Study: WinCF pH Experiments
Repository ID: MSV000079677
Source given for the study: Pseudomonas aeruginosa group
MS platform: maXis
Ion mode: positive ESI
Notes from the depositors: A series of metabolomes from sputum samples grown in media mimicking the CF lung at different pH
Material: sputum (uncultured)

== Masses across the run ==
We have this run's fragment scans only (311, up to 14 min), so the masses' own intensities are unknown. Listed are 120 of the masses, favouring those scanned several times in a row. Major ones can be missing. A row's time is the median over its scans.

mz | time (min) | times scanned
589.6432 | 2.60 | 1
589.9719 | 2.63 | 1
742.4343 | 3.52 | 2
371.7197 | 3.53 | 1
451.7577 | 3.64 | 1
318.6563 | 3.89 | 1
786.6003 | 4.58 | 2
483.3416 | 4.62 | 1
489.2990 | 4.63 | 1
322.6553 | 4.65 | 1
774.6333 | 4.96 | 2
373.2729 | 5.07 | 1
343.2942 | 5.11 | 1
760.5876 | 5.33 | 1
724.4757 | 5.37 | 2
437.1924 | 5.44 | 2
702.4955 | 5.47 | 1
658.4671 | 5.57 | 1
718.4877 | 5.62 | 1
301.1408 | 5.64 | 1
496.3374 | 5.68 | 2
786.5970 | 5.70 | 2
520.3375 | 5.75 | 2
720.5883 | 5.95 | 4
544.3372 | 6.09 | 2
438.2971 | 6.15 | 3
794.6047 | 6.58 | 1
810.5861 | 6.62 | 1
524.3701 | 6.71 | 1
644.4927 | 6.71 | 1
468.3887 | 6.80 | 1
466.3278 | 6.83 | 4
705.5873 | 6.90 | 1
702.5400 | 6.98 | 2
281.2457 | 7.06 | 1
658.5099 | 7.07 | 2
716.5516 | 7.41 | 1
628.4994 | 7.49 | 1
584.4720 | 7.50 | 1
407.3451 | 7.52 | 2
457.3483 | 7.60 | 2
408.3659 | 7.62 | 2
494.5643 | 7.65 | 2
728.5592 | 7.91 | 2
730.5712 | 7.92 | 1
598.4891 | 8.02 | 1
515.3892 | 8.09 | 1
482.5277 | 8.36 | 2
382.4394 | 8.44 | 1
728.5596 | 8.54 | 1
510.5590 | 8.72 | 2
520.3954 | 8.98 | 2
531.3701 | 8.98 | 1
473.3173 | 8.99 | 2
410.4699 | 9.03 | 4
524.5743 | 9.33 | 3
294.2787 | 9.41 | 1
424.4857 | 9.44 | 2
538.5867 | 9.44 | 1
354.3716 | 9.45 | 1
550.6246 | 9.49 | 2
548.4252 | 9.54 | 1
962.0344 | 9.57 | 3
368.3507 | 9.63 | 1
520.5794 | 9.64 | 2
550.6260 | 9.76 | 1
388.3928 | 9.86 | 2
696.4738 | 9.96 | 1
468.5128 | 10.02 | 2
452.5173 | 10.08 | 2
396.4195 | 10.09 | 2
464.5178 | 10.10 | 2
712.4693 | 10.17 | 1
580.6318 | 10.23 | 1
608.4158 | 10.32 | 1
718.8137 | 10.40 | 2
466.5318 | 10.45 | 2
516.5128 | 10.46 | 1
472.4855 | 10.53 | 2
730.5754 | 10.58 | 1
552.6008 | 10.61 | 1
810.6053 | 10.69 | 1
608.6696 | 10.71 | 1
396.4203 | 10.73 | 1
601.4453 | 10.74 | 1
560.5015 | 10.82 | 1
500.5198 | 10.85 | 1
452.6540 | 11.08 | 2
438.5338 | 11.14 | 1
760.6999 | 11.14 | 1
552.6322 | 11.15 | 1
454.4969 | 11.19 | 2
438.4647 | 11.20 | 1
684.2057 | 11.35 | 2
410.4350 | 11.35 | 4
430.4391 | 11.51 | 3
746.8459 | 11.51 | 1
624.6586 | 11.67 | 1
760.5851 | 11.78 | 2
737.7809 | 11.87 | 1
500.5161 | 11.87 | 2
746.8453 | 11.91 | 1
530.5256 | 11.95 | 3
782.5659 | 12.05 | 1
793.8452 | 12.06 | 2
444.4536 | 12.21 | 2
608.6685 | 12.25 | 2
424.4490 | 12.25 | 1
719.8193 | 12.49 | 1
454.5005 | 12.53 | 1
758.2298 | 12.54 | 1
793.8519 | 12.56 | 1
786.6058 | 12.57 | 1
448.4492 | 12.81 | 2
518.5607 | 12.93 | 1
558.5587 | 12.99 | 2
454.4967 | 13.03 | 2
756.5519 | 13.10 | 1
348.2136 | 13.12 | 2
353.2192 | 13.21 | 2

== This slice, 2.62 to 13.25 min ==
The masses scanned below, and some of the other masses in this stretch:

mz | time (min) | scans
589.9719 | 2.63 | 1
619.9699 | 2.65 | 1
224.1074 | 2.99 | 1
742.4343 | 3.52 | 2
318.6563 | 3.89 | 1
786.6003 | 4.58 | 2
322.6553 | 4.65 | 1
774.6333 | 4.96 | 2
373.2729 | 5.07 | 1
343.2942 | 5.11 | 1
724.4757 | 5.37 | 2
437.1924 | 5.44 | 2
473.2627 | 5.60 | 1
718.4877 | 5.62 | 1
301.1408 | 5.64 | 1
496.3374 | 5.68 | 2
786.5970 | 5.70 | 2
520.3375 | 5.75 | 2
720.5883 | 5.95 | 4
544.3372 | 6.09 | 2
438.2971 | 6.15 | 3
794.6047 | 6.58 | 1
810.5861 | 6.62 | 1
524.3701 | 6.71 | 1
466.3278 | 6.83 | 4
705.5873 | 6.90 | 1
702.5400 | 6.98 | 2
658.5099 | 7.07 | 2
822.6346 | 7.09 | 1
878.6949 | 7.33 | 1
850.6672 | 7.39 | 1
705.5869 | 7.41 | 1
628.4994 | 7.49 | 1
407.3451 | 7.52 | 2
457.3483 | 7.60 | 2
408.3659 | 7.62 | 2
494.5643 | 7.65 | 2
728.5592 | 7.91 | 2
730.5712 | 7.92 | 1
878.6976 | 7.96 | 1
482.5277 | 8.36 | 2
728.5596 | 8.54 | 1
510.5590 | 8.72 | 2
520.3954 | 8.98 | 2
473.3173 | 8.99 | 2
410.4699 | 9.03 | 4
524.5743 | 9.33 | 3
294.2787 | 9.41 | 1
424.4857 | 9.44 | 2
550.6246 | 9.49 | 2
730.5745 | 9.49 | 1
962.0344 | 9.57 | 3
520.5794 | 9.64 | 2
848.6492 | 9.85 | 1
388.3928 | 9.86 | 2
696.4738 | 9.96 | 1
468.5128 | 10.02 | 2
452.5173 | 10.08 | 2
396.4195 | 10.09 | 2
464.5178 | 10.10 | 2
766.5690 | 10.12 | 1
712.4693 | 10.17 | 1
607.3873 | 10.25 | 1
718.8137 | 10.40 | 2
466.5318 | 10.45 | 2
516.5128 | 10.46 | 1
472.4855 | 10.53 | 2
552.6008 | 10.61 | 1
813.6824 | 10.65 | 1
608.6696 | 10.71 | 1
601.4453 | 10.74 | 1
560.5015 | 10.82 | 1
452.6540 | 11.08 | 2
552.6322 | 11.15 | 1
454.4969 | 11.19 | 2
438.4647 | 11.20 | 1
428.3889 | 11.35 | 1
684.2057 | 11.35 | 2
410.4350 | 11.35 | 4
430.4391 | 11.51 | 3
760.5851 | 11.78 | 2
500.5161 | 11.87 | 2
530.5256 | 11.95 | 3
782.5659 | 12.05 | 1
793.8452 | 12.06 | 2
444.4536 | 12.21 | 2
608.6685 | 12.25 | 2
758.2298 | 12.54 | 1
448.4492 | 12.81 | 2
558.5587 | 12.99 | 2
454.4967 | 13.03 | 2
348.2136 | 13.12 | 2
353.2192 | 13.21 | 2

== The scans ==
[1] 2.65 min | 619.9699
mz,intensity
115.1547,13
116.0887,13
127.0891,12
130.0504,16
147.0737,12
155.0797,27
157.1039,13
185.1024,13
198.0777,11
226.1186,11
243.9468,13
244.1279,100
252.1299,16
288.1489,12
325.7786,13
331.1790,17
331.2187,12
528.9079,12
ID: Neutral losses: C3H9NO2 to 528.9079. Low-mass fragments fit 130.0504 C5H8NO3+.

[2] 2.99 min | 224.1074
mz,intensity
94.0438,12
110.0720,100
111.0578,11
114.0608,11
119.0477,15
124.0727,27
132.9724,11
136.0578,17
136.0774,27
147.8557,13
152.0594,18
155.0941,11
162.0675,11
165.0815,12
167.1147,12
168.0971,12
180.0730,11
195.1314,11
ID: Tentative formulas, best first: C15H14NO+, score 0.10.

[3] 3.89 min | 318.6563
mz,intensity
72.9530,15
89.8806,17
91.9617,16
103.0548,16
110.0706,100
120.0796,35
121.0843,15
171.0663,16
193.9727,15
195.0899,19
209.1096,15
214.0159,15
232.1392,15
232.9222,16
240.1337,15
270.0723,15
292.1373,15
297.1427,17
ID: Low-mass fragments fit 110.0706 C5H8N3+, 103.0548 C8H7+. Commonly read as 110.0706 (histidine immonium), though other structures fit.

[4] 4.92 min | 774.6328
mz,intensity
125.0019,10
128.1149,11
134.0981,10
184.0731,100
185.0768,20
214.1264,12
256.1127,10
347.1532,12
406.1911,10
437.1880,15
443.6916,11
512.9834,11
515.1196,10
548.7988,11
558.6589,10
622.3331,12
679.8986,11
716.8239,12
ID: Lipid: PC O-36:1 (C44H88NO7P, [M+H]+). Only the total of carbons and double bonds is known.
Assigned peaks:
  184.0731: C5H15NO4P+

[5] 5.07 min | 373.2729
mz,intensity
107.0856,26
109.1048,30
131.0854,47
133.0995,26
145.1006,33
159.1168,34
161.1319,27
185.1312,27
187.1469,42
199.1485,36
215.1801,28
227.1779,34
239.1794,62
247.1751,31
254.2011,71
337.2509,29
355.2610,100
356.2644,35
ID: The ion is C24H37O3+. Confidence 1.00.
Assigned peaks:
  355.2610: C24H35O2+
  337.2509: C24H33O+
  254.2011: C19H26+•
  239.1794: C18H23+
  227.1779: C17H23+
  215.1801: C16H23+
  199.1485: C15H19+
  187.1469: C14H19+
  185.1312: C14H17+
  161.1319: C12H17+
  159.1168: C12H15+
  145.1006: C11H13+
  131.0854: C10H11+
  107.0856: C8H11+

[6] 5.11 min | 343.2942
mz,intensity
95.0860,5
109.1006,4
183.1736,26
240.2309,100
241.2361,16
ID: The ion is C19H39N2O3+. Confidence 1.00. Likely class: Carboxylic acids and derivatives.
Assigned peaks:
  240.2309: C15H30NO+
  183.1736: C12H23O+
  109.1006: C8H13+
  95.0860: C7H11+

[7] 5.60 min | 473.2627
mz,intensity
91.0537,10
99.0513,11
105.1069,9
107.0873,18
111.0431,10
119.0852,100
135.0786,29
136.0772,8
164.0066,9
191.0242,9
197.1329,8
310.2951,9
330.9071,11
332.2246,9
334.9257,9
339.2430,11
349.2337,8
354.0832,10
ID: Low-mass fragments fit 119.0852 C9H11+, 91.0537 C7H7+.

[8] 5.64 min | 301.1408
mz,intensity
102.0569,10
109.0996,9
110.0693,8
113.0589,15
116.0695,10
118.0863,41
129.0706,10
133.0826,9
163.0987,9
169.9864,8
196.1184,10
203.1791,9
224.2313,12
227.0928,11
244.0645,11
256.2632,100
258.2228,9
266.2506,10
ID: Low-mass fragments fit 129.0706 C10H9+, 118.0863 C5H12NO2+, 116.0695 C5H10NO2+.

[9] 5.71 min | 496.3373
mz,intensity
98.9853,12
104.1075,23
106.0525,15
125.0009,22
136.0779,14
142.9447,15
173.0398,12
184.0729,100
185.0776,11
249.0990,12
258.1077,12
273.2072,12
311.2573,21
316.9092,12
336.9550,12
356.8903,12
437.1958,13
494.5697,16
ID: Level 3: LPC 16:0 | C24H50NO7P | [M+H]+.
Assigned peaks:
  311.2573: C19H35O3+
  273.2072: C15H29O4+
  184.0729: C5H15NO4P+
  104.1075: C5H14NO+

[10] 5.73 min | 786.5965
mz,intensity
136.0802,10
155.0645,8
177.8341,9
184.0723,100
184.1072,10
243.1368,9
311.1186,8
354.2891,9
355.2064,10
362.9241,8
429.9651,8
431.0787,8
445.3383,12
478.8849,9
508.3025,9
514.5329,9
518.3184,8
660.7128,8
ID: Fragments are those of a phosphatidylcholine. Mass fits PC 36:2, C44H84NO8P, as [M+H]+.
Assigned peaks:
  514.5329: C36H68N+
  508.3025: C24H47NO8P+
  355.2064: C26H27O+
  184.0723: C5H15NO4P+

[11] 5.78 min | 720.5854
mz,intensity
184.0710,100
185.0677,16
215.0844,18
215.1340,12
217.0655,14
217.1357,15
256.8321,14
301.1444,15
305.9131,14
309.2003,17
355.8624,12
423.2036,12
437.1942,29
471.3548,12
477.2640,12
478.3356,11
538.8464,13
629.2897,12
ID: Best ion formula, uncertain: C40H83NO7P+. This scan alone may not settle the call.

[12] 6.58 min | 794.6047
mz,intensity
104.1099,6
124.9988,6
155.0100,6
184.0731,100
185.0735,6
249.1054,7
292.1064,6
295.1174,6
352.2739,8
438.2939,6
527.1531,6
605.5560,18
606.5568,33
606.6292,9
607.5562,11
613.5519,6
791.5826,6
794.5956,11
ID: ether phosphatidylcholine; PC O-38:5; C46H84NO7P; [M+H]+. Sum composition; the individual chains are not resolved.
Assigned peaks:
  794.5956: C46H85NO7P+ precursor
  613.5519: C41H73O3+
  605.5560: C42H71NO+•
  184.0731: C5H15NO4P+
  155.0100: C3H8O5P+
  124.9988: C2H6O4P+

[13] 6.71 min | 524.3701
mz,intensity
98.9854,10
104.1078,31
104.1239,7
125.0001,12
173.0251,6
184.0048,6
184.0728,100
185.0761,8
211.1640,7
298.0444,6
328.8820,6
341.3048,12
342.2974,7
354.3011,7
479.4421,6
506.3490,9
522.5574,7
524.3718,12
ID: LPC 18:0, C26H54NO7P, [M+H]+; lysophosphatidylcholine by its class-specific fragments. Branching and the place of the chain on the backbone are not determined.
Assigned peaks:
  524.3718: C26H55NO7P+ precursor
  354.3011: C21H40NO3+
  341.3048: C21H41O3+
  184.0728: C5H15NO4P+
  125.0001: C2H6O4P+
  104.1078: C5H14NO+

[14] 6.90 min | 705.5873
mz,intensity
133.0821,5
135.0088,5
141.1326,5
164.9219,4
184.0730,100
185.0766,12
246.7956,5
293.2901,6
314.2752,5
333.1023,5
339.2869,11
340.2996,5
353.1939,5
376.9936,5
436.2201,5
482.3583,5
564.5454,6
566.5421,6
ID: Level 3: SM 34:0;O2 | C39H81N2O6P | [M+H]+. Only the total of carbons and double bonds is known.
Assigned peaks:
  482.3583: C24H53NO6P+
  340.2996: C24H38N+
  339.2869: C21H39O3+
  184.0730: C5H15NO4P+

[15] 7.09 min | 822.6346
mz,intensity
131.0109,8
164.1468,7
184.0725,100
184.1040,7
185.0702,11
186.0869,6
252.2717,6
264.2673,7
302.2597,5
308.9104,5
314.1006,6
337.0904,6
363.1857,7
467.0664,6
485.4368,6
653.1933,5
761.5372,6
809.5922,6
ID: Lipid: PC O-40:5 (C48H88NO7P, [M+H]+).
Assigned peaks:
  485.4368: C33H57O2+
  264.2673: C18H34N+
  184.0725: C5H15NO4P+
  131.0109: CH8O5P+

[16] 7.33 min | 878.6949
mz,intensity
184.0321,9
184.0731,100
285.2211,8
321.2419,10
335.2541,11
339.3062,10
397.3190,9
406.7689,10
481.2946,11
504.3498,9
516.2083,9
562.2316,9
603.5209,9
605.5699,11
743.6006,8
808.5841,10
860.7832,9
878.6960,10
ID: Lipid: PC O-44:5 (C52H96NO7P, [M+H]+). Sum composition; the individual chains are not resolved.
Assigned peaks:
  878.6960: C52H97NO7P+ precursor
  339.3062: C25H39+
  321.2419: C20H33O3+
  285.2211: C20H29O+
  184.0731: C5H15NO4P+

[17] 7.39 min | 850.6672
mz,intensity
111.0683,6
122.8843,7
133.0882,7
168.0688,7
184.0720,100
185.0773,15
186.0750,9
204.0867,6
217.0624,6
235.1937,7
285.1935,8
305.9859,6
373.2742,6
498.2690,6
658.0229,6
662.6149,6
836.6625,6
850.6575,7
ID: ether phosphatidylcholine; PC O-42:5; C50H92NO7P; [M+H]+.
Assigned peaks:
  850.6575: C50H93NO7P+ precursor
  373.2742: C24H37O3+
  217.0624: C9H14O4P+
  184.0720: C5H15NO4P+

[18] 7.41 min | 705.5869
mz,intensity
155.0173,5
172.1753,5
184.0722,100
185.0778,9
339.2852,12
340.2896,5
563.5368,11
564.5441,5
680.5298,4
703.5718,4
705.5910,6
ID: [M+H]+ of SM 34:0;O2, C39H81N2O6P (rule-based lipid annotation). Only the total of carbons and double bonds is known.
Assigned peaks:
  705.5910: C39H82N2O6P+ precursor
  563.5368: C37H71O3+
  184.0722: C5H15NO4P+

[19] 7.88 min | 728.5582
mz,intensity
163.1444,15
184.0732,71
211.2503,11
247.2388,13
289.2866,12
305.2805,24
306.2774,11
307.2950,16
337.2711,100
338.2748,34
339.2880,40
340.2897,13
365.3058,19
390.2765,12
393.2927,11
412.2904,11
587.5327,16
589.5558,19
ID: The ion is C41H79NO7P+. Confidence 0.99. Likely class: Glycerophospholipids.
Assigned peaks:
  589.5558: C39H73O3+
  365.3058: C23H41O3+
  339.2880: C21H39O3+
  337.2711: C21H37O3+
  306.2774: C20H36NO+
  184.0732: C5H15NO4P+

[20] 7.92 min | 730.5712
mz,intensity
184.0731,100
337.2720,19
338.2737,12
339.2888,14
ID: The ion is C41H81NO7P+. Confidence 1.00. Likely class: Glycerophospholipids.
Assigned peaks:
  339.2888: C21H39O3+
  337.2720: C21H37O3+
  184.0731: C5H15NO4P+

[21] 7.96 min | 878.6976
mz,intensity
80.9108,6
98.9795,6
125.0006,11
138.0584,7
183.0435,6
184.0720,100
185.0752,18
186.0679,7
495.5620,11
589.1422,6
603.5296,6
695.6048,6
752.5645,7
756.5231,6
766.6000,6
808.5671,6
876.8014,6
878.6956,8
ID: ether phosphatidylcholine; PC O-44:5; C52H96NO7P; [M+H]+. Only the total of carbons and double bonds is known.
Assigned peaks:
  878.6956: C52H97NO7P+ precursor
  184.0720: C5H15NO4P+
  183.0435: C12H7O2+
  125.0006: C2H6O4P+

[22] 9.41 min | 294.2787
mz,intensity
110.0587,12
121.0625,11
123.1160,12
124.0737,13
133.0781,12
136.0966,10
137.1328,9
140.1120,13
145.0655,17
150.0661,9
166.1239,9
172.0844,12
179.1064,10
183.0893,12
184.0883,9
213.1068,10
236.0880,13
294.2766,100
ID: Best ion formula, uncertain: C19H36NO+.

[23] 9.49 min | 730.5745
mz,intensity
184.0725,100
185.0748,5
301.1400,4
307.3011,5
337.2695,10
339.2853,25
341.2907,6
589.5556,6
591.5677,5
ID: The ion is C41H81NO7P+. Confidence 1.00. Likely class: Glycerophospholipids.
Assigned peaks:
  591.5677: C39H75O3+
  589.5556: C39H73O3+
  307.3011: C21H39O+
  301.1400: C11H26O7P+
  184.0725: C5H15NO4P+

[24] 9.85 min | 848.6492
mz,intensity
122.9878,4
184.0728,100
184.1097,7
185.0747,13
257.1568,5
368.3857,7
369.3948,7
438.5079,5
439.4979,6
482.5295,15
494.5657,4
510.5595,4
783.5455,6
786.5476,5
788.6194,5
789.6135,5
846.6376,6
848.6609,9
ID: Level 3: PC O-42:6 | C50H90NO7P | [M+H]+. Sum composition; the individual chains are not resolved.
Assigned peaks:
  848.6609: C50H91NO7P+ precursor
  789.6135: C48H86O6P+
  510.5595: C34H72NO+
  494.5657: C34H72N+
  482.5295: C32H68NO+
  184.1097: C6H19NO3P+
  184.0728: C5H15NO4P+

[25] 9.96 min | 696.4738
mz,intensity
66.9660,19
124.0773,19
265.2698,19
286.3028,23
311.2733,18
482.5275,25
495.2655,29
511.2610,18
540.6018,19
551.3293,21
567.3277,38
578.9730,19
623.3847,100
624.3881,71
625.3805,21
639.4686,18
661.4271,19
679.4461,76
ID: Best ion formula, uncertain: C37H72KNO6P+. This ion alone may not settle the call.

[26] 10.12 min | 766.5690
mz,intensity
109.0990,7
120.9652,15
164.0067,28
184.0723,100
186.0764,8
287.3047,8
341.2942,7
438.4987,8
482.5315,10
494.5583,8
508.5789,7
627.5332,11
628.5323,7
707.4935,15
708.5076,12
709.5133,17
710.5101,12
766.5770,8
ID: Neutral losses: C3H9N to 707.4935. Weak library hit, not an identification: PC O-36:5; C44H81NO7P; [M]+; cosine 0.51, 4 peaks.

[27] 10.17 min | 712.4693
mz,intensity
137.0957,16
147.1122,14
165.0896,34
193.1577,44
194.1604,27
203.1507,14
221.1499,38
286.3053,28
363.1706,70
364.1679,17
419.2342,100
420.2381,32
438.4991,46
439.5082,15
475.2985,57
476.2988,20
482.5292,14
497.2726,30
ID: Low-mass fragments fit 147.1122 C6H15N2O2+.

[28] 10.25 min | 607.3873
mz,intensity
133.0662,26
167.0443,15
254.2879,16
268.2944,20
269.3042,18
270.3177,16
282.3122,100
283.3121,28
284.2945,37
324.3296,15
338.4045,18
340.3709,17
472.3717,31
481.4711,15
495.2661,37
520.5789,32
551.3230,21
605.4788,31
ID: Neutral losses: C4H8 to 551.3230.

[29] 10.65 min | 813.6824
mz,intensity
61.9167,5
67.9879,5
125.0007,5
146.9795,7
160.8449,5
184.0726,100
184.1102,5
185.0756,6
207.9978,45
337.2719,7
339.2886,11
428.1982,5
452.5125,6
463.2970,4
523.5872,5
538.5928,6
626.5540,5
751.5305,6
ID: Likely formula C47H93N2O6P ([M+H]+, ion C47H94N2O6P+). Confidence 0.93.
Assigned peaks:
  538.5928: C36H76NO+
  339.2886: C21H39O3+
  337.2719: C21H37O3+
  184.1102: C6H19NO3P+
  184.0726: C5H15NO4P+
  125.0007: C2H6O4P+

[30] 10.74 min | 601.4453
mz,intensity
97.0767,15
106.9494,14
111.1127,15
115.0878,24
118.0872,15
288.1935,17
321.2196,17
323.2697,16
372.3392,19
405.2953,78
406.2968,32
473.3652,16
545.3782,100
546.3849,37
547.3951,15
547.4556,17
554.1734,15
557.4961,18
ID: Low-mass fragments fit 118.0872 C5H12NO2+, 97.0767 C5H9N2+.

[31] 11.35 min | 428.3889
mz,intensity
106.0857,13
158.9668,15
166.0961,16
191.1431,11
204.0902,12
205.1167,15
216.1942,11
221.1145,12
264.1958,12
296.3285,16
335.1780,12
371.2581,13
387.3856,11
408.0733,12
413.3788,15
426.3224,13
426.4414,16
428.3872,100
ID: Best ion formula, uncertain: C29H50NO+. Some main peaks are unassigned, so the spectrum may be mixed.

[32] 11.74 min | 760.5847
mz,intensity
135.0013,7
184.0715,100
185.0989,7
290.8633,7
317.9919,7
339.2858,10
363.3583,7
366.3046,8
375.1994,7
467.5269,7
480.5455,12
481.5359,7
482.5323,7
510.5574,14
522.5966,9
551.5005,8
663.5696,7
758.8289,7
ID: Fragments are those of a phosphatidylcholine. Mass fits PC 34:1, C42H82NO8P, as [M+H]+. Only the total of carbons and double bonds is known.
Assigned peaks:
  663.5696: C38H80O6P+
  551.5005: C35H67O4+
  522.5966: C36H76N+
  510.5574: C34H72NO+
  481.5359: C33H69O+

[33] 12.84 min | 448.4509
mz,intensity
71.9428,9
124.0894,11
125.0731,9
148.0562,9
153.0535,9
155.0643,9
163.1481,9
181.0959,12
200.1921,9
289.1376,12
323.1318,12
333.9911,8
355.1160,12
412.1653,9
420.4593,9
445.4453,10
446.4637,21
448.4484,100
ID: Low-mass fragments fit 163.1481 C12H19+.

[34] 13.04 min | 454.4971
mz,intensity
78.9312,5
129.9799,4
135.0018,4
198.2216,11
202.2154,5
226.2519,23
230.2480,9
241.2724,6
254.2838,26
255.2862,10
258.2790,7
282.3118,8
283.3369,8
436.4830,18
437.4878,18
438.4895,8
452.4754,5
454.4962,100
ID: Best ion formula, uncertain: C30H64NO+.

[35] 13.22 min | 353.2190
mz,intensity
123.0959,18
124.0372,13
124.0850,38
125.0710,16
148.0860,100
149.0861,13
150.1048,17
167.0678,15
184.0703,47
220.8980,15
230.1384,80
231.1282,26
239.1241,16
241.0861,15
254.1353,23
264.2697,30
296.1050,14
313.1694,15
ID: Low-mass fragments fit 148.0860 C8H10N3+.

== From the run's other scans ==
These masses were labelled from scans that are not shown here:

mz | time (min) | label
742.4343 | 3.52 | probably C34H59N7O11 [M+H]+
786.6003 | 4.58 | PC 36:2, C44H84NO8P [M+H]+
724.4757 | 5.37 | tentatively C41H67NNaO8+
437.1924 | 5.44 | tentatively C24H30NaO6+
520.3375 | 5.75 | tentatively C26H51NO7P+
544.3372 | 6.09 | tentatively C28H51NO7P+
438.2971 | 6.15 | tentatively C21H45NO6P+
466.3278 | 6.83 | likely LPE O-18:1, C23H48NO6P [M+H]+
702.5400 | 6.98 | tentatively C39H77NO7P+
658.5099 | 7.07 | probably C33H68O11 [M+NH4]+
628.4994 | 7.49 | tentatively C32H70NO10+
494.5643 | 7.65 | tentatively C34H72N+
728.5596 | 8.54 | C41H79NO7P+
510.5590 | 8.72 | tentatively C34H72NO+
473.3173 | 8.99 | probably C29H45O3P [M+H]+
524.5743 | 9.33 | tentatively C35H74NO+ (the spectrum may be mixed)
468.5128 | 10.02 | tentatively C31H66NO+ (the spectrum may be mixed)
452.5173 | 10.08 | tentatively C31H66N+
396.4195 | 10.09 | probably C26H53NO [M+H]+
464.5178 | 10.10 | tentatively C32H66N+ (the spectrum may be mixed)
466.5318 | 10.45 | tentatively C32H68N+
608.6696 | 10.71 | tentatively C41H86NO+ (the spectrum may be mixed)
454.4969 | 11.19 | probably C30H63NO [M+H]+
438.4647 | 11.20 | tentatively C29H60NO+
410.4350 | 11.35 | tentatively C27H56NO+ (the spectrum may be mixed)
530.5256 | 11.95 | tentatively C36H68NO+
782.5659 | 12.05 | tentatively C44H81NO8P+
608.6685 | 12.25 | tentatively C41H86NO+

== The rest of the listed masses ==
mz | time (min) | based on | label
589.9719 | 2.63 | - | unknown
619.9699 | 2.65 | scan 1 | unknown
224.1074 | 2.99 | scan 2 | unknown
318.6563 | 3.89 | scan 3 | unknown
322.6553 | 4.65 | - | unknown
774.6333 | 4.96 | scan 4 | PC O-36:1, C44H88NO7P [M+H]+
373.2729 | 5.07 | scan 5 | C24H37O3+
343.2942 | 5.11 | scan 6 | C19H39N2O3+
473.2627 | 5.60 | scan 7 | unknown
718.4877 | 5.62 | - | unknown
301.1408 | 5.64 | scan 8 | unknown
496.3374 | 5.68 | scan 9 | LPC 16:0, C24H50NO7P [M+H]+
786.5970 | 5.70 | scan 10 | PC 36:2, C44H84NO8P [M+H]+
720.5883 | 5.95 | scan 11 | tentatively C40H83NO7P+
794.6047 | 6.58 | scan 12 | PC O-38:5, C46H84NO7P [M+H]+
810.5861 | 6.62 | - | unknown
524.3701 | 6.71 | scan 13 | LPC 18:0, C26H54NO7P [M+H]+
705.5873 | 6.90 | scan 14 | SM 34:0;O2, C39H81N2O6P [M+H]+
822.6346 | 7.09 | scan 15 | PC O-40:5, C48H88NO7P [M+H]+
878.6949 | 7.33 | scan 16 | PC O-44:5, C52H96NO7P [M+H]+
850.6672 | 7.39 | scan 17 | PC O-42:5, C50H92NO7P [M+H]+
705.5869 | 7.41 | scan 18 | SM 34:0;O2, C39H81N2O6P [M+H]+
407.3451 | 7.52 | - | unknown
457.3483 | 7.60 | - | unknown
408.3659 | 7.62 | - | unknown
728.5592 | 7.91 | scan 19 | C41H79NO7P+
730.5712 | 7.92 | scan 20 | C41H81NO7P+
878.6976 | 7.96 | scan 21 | PC O-44:5, C52H96NO7P [M+H]+
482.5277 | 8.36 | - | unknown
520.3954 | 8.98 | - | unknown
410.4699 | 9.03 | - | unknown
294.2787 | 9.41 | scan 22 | tentatively C19H36NO+
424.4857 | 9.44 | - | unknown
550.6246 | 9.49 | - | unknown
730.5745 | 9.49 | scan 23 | C41H81NO7P+
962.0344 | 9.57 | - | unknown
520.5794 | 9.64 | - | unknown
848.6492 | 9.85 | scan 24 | PC O-42:6, C50H90NO7P [M+H]+
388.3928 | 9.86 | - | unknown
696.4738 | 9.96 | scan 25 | tentatively C37H72KNO6P+
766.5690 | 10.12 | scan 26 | unknown
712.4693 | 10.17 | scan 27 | unknown
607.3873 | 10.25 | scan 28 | unknown
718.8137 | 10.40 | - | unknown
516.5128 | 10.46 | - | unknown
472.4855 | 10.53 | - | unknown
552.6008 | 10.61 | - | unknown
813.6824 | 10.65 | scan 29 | probably C47H93N2O6P [M+H]+
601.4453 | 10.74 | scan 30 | unknown
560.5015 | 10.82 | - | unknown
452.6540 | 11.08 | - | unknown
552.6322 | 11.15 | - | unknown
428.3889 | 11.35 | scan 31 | tentatively C29H50NO+ (the spectrum may be mixed)
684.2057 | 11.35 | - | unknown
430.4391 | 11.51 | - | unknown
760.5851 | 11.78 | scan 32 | PC 34:1, C42H82NO8P [M+H]+
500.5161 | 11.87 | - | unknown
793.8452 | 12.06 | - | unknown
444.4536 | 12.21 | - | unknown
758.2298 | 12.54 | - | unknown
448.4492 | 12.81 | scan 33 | unknown
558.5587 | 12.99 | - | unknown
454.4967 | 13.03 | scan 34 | tentatively C30H64NO+
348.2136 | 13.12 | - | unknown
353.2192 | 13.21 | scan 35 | unknown